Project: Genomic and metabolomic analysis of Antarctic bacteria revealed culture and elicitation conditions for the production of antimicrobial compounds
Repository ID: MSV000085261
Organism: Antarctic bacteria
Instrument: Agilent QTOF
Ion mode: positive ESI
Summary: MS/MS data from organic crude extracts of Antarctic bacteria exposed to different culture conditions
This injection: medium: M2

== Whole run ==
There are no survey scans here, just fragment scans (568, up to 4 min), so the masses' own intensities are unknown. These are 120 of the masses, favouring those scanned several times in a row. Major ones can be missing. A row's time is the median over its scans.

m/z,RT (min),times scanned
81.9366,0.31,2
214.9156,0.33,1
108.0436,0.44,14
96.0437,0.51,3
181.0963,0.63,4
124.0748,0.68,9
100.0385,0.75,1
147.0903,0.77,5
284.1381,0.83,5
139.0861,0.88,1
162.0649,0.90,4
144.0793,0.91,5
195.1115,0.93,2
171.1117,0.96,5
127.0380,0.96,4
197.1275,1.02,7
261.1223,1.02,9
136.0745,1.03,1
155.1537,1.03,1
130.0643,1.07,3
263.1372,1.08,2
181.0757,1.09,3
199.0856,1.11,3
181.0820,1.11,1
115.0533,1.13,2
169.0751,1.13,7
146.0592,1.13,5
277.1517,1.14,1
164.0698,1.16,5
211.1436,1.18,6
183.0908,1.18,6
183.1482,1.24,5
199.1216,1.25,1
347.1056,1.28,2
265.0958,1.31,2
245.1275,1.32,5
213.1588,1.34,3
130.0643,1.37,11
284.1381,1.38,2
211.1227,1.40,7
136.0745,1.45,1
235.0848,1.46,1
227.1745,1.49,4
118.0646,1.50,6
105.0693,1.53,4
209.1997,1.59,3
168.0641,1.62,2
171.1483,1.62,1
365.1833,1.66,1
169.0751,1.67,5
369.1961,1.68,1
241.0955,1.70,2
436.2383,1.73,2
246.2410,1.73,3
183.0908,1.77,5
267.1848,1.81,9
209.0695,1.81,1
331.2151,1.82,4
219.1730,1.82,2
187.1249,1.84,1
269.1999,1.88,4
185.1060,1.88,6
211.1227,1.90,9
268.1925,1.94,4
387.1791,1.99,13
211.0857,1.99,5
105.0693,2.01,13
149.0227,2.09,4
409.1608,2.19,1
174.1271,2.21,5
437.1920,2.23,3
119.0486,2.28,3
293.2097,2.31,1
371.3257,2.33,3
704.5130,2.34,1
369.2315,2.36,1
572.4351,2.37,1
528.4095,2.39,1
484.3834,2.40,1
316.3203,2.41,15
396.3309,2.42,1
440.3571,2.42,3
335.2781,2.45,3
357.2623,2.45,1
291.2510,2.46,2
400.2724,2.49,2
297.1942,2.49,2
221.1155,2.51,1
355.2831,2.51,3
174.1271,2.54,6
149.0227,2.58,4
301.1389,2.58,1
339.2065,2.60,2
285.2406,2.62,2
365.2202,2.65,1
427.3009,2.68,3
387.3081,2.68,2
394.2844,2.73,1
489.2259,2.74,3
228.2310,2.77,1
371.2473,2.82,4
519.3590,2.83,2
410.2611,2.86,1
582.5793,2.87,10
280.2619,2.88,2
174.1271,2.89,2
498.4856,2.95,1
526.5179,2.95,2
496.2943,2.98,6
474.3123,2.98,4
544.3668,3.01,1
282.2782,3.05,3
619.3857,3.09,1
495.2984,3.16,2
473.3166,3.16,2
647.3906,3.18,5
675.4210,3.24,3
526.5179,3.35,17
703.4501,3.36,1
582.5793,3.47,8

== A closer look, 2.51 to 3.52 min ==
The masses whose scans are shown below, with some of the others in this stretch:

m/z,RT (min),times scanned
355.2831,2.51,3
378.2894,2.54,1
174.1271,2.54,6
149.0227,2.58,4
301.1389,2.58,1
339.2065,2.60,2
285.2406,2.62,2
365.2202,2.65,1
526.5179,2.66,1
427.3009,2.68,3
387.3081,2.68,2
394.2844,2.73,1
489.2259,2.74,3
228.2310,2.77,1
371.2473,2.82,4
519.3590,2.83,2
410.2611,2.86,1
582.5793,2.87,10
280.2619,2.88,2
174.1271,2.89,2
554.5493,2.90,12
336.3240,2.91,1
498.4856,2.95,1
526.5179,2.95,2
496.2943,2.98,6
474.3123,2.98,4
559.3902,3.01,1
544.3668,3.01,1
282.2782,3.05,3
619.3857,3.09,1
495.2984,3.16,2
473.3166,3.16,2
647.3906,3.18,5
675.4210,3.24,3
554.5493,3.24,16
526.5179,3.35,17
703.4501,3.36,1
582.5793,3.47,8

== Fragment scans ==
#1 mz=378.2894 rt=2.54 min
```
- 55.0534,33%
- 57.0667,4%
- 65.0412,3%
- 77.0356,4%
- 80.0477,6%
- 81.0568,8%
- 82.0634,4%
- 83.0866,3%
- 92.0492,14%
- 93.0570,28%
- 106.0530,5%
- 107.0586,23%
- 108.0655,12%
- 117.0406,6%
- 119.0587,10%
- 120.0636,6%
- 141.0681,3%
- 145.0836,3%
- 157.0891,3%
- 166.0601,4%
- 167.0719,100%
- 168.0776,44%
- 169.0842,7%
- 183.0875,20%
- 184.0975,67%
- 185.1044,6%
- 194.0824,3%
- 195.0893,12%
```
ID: Fragments with one fitting formula: 120.0636 C4H10NO3+, 55.0534 C4H7+.

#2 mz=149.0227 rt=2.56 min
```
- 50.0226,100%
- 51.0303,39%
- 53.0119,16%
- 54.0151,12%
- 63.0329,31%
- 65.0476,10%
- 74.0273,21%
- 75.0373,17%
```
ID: Tentative composition C8H5O3+. Some main peaks are unassigned, so the spectrum may be mixed.

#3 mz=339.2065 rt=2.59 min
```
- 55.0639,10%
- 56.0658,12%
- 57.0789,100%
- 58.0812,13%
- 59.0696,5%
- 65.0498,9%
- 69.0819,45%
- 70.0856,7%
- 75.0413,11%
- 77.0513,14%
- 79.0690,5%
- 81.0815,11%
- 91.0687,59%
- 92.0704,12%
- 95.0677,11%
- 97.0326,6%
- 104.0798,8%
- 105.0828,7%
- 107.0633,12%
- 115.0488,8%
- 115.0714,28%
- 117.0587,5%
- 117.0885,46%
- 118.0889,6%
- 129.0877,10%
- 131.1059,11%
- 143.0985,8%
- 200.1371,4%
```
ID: Tentative composition C21H27N2O2+. This scan alone may not settle the call. Some main peaks are unassigned, so the spectrum may be mixed.

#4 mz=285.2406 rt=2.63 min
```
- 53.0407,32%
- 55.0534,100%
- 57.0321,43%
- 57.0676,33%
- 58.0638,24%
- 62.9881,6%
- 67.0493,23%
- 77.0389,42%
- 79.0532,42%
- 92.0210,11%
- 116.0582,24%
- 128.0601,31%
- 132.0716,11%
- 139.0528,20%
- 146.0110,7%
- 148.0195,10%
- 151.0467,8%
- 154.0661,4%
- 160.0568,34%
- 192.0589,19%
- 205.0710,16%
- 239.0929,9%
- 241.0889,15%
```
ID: Tentative composition C17H33O3+. Some main peaks are unassigned, so the spectrum may be mixed.

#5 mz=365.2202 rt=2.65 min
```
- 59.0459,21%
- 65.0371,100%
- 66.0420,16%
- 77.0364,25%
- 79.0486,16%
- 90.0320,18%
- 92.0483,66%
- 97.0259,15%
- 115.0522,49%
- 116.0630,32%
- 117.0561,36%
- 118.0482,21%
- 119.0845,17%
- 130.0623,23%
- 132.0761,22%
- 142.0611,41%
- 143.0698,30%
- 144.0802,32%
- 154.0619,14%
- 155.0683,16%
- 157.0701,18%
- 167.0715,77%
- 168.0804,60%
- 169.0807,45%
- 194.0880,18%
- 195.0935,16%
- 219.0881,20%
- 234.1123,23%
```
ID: Tentative composition C23H29N2O2+.
Assigned peaks: 168.0804 = C12H10N+ | 144.0802 = C10H10N+ | 119.0845 = C9H11+ | 115.0522 = C9H7+ | 92.0483 = C6H6N+ | 90.0320 = C6H4N+ | 65.0371 = C5H5+

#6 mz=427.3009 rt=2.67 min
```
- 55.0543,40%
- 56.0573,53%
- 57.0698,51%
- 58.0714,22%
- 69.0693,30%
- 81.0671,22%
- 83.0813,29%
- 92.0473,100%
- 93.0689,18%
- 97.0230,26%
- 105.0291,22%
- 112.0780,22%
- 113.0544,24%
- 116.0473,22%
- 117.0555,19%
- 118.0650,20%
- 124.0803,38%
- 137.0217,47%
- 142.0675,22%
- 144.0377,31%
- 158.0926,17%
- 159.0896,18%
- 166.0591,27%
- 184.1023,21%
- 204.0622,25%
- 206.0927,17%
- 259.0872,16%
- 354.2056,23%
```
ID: Fragments with one fitting formula: 118.0650 C8H8N+, 69.0693 C5H9+, 57.0698 C4H9+, 55.0543 C4H7+.

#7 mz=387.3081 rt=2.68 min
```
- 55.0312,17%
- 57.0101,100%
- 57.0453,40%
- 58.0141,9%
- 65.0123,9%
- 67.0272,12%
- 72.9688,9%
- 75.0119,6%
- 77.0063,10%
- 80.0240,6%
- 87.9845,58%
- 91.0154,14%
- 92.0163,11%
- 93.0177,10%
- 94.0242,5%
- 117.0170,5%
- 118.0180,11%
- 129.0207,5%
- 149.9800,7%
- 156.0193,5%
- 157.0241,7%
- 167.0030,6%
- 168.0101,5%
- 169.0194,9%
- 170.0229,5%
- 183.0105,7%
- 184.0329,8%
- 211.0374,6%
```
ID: Tentative composition C22H43O5+. This scan alone may not settle the call. Some main peaks are unassigned, so the spectrum may be mixed.

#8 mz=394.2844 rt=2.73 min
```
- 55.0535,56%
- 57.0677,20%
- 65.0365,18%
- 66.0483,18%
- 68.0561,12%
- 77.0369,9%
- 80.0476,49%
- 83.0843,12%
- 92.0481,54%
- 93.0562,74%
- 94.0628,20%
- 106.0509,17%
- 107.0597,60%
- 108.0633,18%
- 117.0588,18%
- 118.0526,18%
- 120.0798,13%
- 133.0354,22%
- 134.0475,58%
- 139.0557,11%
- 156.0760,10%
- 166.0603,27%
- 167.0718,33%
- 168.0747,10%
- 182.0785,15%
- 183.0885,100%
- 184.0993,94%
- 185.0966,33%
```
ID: Fragments with one fitting formula: 83.0843 C6H11+, 55.0535 C4H7+.

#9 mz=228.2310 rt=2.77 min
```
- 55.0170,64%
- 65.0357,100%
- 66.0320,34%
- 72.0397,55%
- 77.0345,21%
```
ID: The ion is C14H30NO+. This scan alone may not settle the call. Some main peaks are unassigned, so the spectrum may be mixed.

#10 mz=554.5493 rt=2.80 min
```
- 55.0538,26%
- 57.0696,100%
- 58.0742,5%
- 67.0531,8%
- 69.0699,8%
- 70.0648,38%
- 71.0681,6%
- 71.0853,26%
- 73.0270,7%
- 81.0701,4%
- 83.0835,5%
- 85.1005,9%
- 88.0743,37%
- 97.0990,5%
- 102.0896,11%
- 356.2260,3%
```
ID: Tentative composition C35H72NO3+.
Assigned peaks: 85.1005 = C6H13+ | 73.0270 = C3H5O2+ | 71.0853 = C5H11+ | 69.0699 = C5H9+ | 67.0531 = C5H7+ | 57.0696 = C4H9+ | 55.0538 = C4H7+

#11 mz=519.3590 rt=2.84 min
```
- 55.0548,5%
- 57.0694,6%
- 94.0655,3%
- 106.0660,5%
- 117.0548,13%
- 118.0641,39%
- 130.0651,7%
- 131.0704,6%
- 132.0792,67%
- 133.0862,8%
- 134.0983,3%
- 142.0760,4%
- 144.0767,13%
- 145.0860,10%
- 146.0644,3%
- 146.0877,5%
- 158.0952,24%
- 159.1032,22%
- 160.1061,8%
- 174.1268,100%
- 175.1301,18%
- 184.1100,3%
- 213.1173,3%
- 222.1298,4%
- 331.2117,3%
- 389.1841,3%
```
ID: Fragments with one fitting formula: 130.0651 C9H8N+, 57.0694 C4H9+, 55.0548 C4H7+.

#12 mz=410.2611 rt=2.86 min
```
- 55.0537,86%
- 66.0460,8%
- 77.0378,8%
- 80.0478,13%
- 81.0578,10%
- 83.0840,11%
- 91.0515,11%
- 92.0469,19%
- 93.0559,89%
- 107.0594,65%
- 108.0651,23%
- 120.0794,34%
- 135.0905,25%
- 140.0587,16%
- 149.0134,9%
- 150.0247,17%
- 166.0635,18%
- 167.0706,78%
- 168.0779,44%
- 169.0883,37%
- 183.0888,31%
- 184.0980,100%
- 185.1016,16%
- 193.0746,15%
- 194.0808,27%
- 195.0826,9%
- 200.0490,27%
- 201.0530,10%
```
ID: Tentative composition C25H36N3S+.
Assigned peaks: 193.0746 = C13H9N2+ | 166.0635 = C12H8N+ | 135.0905 = C8H11N2+ | 120.0794 = C8H10N+ | 107.0594 = C6H7N2+ | 83.0840 = C6H11+ | 80.0478 = C5H6N+ | 77.0378 = C6H5+ | 55.0537 = C4H7+

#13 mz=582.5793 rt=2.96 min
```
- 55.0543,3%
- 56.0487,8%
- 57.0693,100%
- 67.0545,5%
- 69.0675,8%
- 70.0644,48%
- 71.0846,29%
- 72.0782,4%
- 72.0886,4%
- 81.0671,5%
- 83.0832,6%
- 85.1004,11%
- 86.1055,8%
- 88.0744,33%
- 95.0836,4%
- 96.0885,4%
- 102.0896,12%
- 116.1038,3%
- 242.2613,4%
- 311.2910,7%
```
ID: Ranked ion formulas (unconfirmed): C37H76NO3+, score 0.81. Top candidate: [M+H]+ of C37H75NO3. Under C37H76NO3+: fragments: 311.2910 C20H39O2+, 102.0896 C5H12NO+, 88.0744 C4H10NO+, 85.1004 C6H13+, 71.0846 C5H11+, 70.0644 C4H8N+, 67.0545 C5H7+, 57.0693 C4H9+, 56.0487 C3H6N+.

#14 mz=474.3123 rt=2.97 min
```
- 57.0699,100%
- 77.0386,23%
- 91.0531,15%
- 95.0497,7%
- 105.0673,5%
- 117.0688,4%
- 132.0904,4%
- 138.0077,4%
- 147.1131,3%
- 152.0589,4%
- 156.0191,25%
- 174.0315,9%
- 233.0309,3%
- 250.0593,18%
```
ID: Tentative composition C28H45NO3P+.
Chance of each structure for C28H44NO3P [M+H]+: CC(C)(C)c1ccc(OP(N)(=O)Oc2ccc(C(C)(C)C)cc2C(C)(C)C)c(C(C)(C)C)c1 (in silico) 0.15 | something else 0.85
Assigned peaks: 91.0531 = C7H7+ | 77.0386 = C6H5+ | 57.0699 = C4H9+

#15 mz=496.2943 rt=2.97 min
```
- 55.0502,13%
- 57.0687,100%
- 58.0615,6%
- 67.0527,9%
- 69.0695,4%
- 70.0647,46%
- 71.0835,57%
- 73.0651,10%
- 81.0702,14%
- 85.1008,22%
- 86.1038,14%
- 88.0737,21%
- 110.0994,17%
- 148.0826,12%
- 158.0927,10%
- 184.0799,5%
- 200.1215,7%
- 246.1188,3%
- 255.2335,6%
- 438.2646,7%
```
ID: Tentative composition C28H44NNaO3P+. This ion alone may not settle the call.
Assigned peaks: 158.0927 = C9H13NNa+ | 85.1008 = C6H13+ | 81.0702 = C6H9+ | 70.0647 = C4H8N+ | 69.0695 = C5H9+ | 57.0687 = C4H9+

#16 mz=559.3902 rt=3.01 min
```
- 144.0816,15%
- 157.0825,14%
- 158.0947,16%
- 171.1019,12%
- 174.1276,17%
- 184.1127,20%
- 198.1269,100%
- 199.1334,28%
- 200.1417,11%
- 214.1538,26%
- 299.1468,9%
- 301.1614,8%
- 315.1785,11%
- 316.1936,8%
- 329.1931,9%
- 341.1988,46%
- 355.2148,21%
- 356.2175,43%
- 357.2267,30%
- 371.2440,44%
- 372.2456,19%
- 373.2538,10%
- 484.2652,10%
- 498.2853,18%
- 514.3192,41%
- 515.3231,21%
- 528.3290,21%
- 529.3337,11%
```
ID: Fragments with one fitting formula: 174.1276 C12H16N+.

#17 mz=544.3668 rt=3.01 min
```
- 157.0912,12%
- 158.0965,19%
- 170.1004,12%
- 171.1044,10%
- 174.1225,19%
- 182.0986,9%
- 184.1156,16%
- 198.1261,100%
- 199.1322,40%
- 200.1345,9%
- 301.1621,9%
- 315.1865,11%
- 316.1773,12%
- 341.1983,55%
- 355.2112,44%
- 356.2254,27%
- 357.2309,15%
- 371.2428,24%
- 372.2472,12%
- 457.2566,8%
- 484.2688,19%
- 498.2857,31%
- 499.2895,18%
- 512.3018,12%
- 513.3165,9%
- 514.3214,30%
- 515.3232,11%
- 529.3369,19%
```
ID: Likely formula C38H45N3 ([M+H]+, ion C38H46N3+). This scan alone may not settle the call.
Assigned peaks: 514.3214 = C36H40N3+ loss of C2H6 | 357.2309 = C25H29N2+ | 341.1983 = C24H25N2+ | 316.1773 = C21H22N3+ | 315.1865 = C22H23N2+ | 198.1261 = C14H16N+ | 158.0965 = C11H12N+

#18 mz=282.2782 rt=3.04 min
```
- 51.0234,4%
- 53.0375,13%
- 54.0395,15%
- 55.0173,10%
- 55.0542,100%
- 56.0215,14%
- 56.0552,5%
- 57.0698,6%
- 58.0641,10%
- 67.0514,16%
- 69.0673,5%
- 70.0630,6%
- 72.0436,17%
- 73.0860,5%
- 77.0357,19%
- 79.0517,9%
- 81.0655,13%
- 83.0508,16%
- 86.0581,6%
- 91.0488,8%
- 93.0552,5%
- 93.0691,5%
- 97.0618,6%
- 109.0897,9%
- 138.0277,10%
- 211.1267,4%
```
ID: Likely formula C18H35NO ([M+H]+, ion C18H36NO+). Class: Fatty Acyls. This scan alone may not settle the call.
Assigned peaks: 93.0691 = C7H9+ | 86.0581 = C4H8NO+ | 72.0436 = C3H6NO+ | 58.0641 = C3H8N+ | 57.0698 = C4H9+ | 55.0542 = C4H7+ | 55.0173 = C3H3O+ | 53.0375 = C4H5+

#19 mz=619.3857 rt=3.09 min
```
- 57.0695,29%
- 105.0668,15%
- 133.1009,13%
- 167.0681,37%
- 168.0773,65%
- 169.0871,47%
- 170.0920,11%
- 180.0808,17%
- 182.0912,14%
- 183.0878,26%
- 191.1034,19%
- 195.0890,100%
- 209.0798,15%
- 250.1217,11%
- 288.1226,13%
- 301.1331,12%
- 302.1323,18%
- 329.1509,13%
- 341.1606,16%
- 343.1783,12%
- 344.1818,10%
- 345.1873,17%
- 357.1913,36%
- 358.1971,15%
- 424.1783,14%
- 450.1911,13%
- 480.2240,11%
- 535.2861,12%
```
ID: Likely formula C41H50N2O3 ([M+H]+, ion C41H51N2O3+). Class: Benzene and substituted derivatives.
Assigned peaks: 345.1873 = C24H25O2+ | 343.1783 = C23H23N2O+ | 341.1606 = C23H21N2O+ | 329.1509 = C23H21O2+ | 301.1331 = C20H17N2O+ | 250.1217 = C17H16NO+ | 180.0808 = C13H10N+ | 169.0871 = C9H13O3+ | 167.0681 = C9H11O3+ | 133.1009 = C10H13+ | 105.0668 = C3H9N2O2+ | 57.0695 = C4H9+

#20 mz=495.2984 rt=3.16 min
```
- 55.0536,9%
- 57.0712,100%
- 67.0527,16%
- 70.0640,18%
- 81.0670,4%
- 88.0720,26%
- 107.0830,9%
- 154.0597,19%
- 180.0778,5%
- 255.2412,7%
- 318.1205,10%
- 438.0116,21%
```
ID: Fragments with one fitting formula: 70.0640 C4H8N+, 57.0712 C4H9+, 55.0536 C4H7+. Often a marker: 70.0640 (proline immonium); isomers are possible.

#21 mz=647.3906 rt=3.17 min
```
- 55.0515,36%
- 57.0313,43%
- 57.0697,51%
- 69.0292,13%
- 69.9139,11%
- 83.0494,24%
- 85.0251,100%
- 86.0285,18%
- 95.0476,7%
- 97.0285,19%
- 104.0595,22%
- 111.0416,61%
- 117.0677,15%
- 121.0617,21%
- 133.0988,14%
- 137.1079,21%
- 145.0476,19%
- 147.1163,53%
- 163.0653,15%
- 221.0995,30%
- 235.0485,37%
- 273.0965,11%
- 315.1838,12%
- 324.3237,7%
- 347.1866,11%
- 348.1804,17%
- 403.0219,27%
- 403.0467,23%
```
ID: Fragments with one fitting formula: 137.1079 C8H13N2+, 57.0697 C4H9+.

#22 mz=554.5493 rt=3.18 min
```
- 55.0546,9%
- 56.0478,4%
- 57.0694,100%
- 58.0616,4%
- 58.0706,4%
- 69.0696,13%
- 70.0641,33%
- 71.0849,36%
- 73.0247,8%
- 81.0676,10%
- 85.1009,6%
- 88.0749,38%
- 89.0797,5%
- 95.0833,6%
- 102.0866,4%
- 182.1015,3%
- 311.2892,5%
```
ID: Tentative composition C35H72NO3+.
Assigned peaks: 85.1009 = C6H13+ | 71.0849 = C5H11+ | 69.0696 = C5H9+ | 57.0694 = C4H9+ | 55.0546 = C4H7+

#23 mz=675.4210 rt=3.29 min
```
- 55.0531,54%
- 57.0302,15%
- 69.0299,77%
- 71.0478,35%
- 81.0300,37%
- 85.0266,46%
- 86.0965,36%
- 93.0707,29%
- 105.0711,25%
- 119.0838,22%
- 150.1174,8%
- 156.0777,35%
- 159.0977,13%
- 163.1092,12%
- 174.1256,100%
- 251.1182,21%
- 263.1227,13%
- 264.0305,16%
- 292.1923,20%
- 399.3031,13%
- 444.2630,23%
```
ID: Fragments with one fitting formula: 93.0707 C7H9+, 86.0965 C5H12N+, 55.0531 C4H7+. Often a marker: 86.0965 (leucine or isoleucine immonium); isomers are possible.

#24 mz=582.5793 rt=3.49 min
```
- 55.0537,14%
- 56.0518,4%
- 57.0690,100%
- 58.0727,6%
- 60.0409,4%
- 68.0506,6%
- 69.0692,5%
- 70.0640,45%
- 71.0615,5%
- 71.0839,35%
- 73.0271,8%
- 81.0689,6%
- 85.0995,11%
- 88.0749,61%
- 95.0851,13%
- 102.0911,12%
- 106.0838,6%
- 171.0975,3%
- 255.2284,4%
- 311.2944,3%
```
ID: Ranked ion formulas (unconfirmed): C37H76NO3+, score 0.76. Top candidate: [M+H]+ of C37H75NO3. Under C37H76NO3+: fragments: 102.0911 C5H12NO+, 95.0851 C7H11+, 88.0749 C4H10NO+, 85.0995 C6H13+, 81.0689 C6H9+, 73.0271 C3H5O2+, 71.0839 C5H11+, 70.0640 C4H8N+, 69.0692 C5H9+, 68.0506 C4H6N+, 57.0690 C4H9+, 55.0537 C4H7+.

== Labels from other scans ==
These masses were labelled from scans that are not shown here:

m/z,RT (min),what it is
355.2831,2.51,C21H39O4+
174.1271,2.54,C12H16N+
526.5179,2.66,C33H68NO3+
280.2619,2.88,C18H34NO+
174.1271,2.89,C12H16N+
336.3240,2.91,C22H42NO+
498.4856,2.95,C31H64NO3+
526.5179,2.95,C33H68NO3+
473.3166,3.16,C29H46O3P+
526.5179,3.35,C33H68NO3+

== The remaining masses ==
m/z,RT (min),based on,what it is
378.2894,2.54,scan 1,not assigned
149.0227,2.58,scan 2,tentatively C8H5O3+ (the spectrum may be mixed)
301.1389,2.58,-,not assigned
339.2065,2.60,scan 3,tentatively C21H27N2O2+ (the spectrum may be mixed)
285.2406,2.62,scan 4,tentatively C17H33O3+ (the spectrum may be mixed)
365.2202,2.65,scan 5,tentatively C23H29N2O2+
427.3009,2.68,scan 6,not assigned
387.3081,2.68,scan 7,tentatively C22H43O5+ (the spectrum may be mixed)
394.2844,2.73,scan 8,not assigned
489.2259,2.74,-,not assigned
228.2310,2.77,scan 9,probably C14H30NO+ (the spectrum may be mixed)
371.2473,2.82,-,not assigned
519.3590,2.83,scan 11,not assigned
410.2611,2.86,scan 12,tentatively C25H36N3S+
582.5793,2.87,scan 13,not assigned
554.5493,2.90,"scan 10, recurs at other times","tentatively C35H72NO3+ (perhaps background, or a peak's tail)"
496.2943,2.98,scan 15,tentatively C28H44NNaO3P+
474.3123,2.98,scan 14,tentatively C28H45NO3P+
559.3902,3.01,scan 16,not assigned
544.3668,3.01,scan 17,probably C38H45N3 [M+H]+
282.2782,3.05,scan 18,probably C18H35NO [M+H]+
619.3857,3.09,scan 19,probably C41H50N2O3 [M+H]+
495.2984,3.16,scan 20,not assigned
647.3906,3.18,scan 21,not assigned
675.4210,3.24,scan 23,not assigned
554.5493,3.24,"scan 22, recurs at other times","tentatively C35H72NO3+ (perhaps background, or a peak's tail)"
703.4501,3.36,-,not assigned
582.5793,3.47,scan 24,not assigned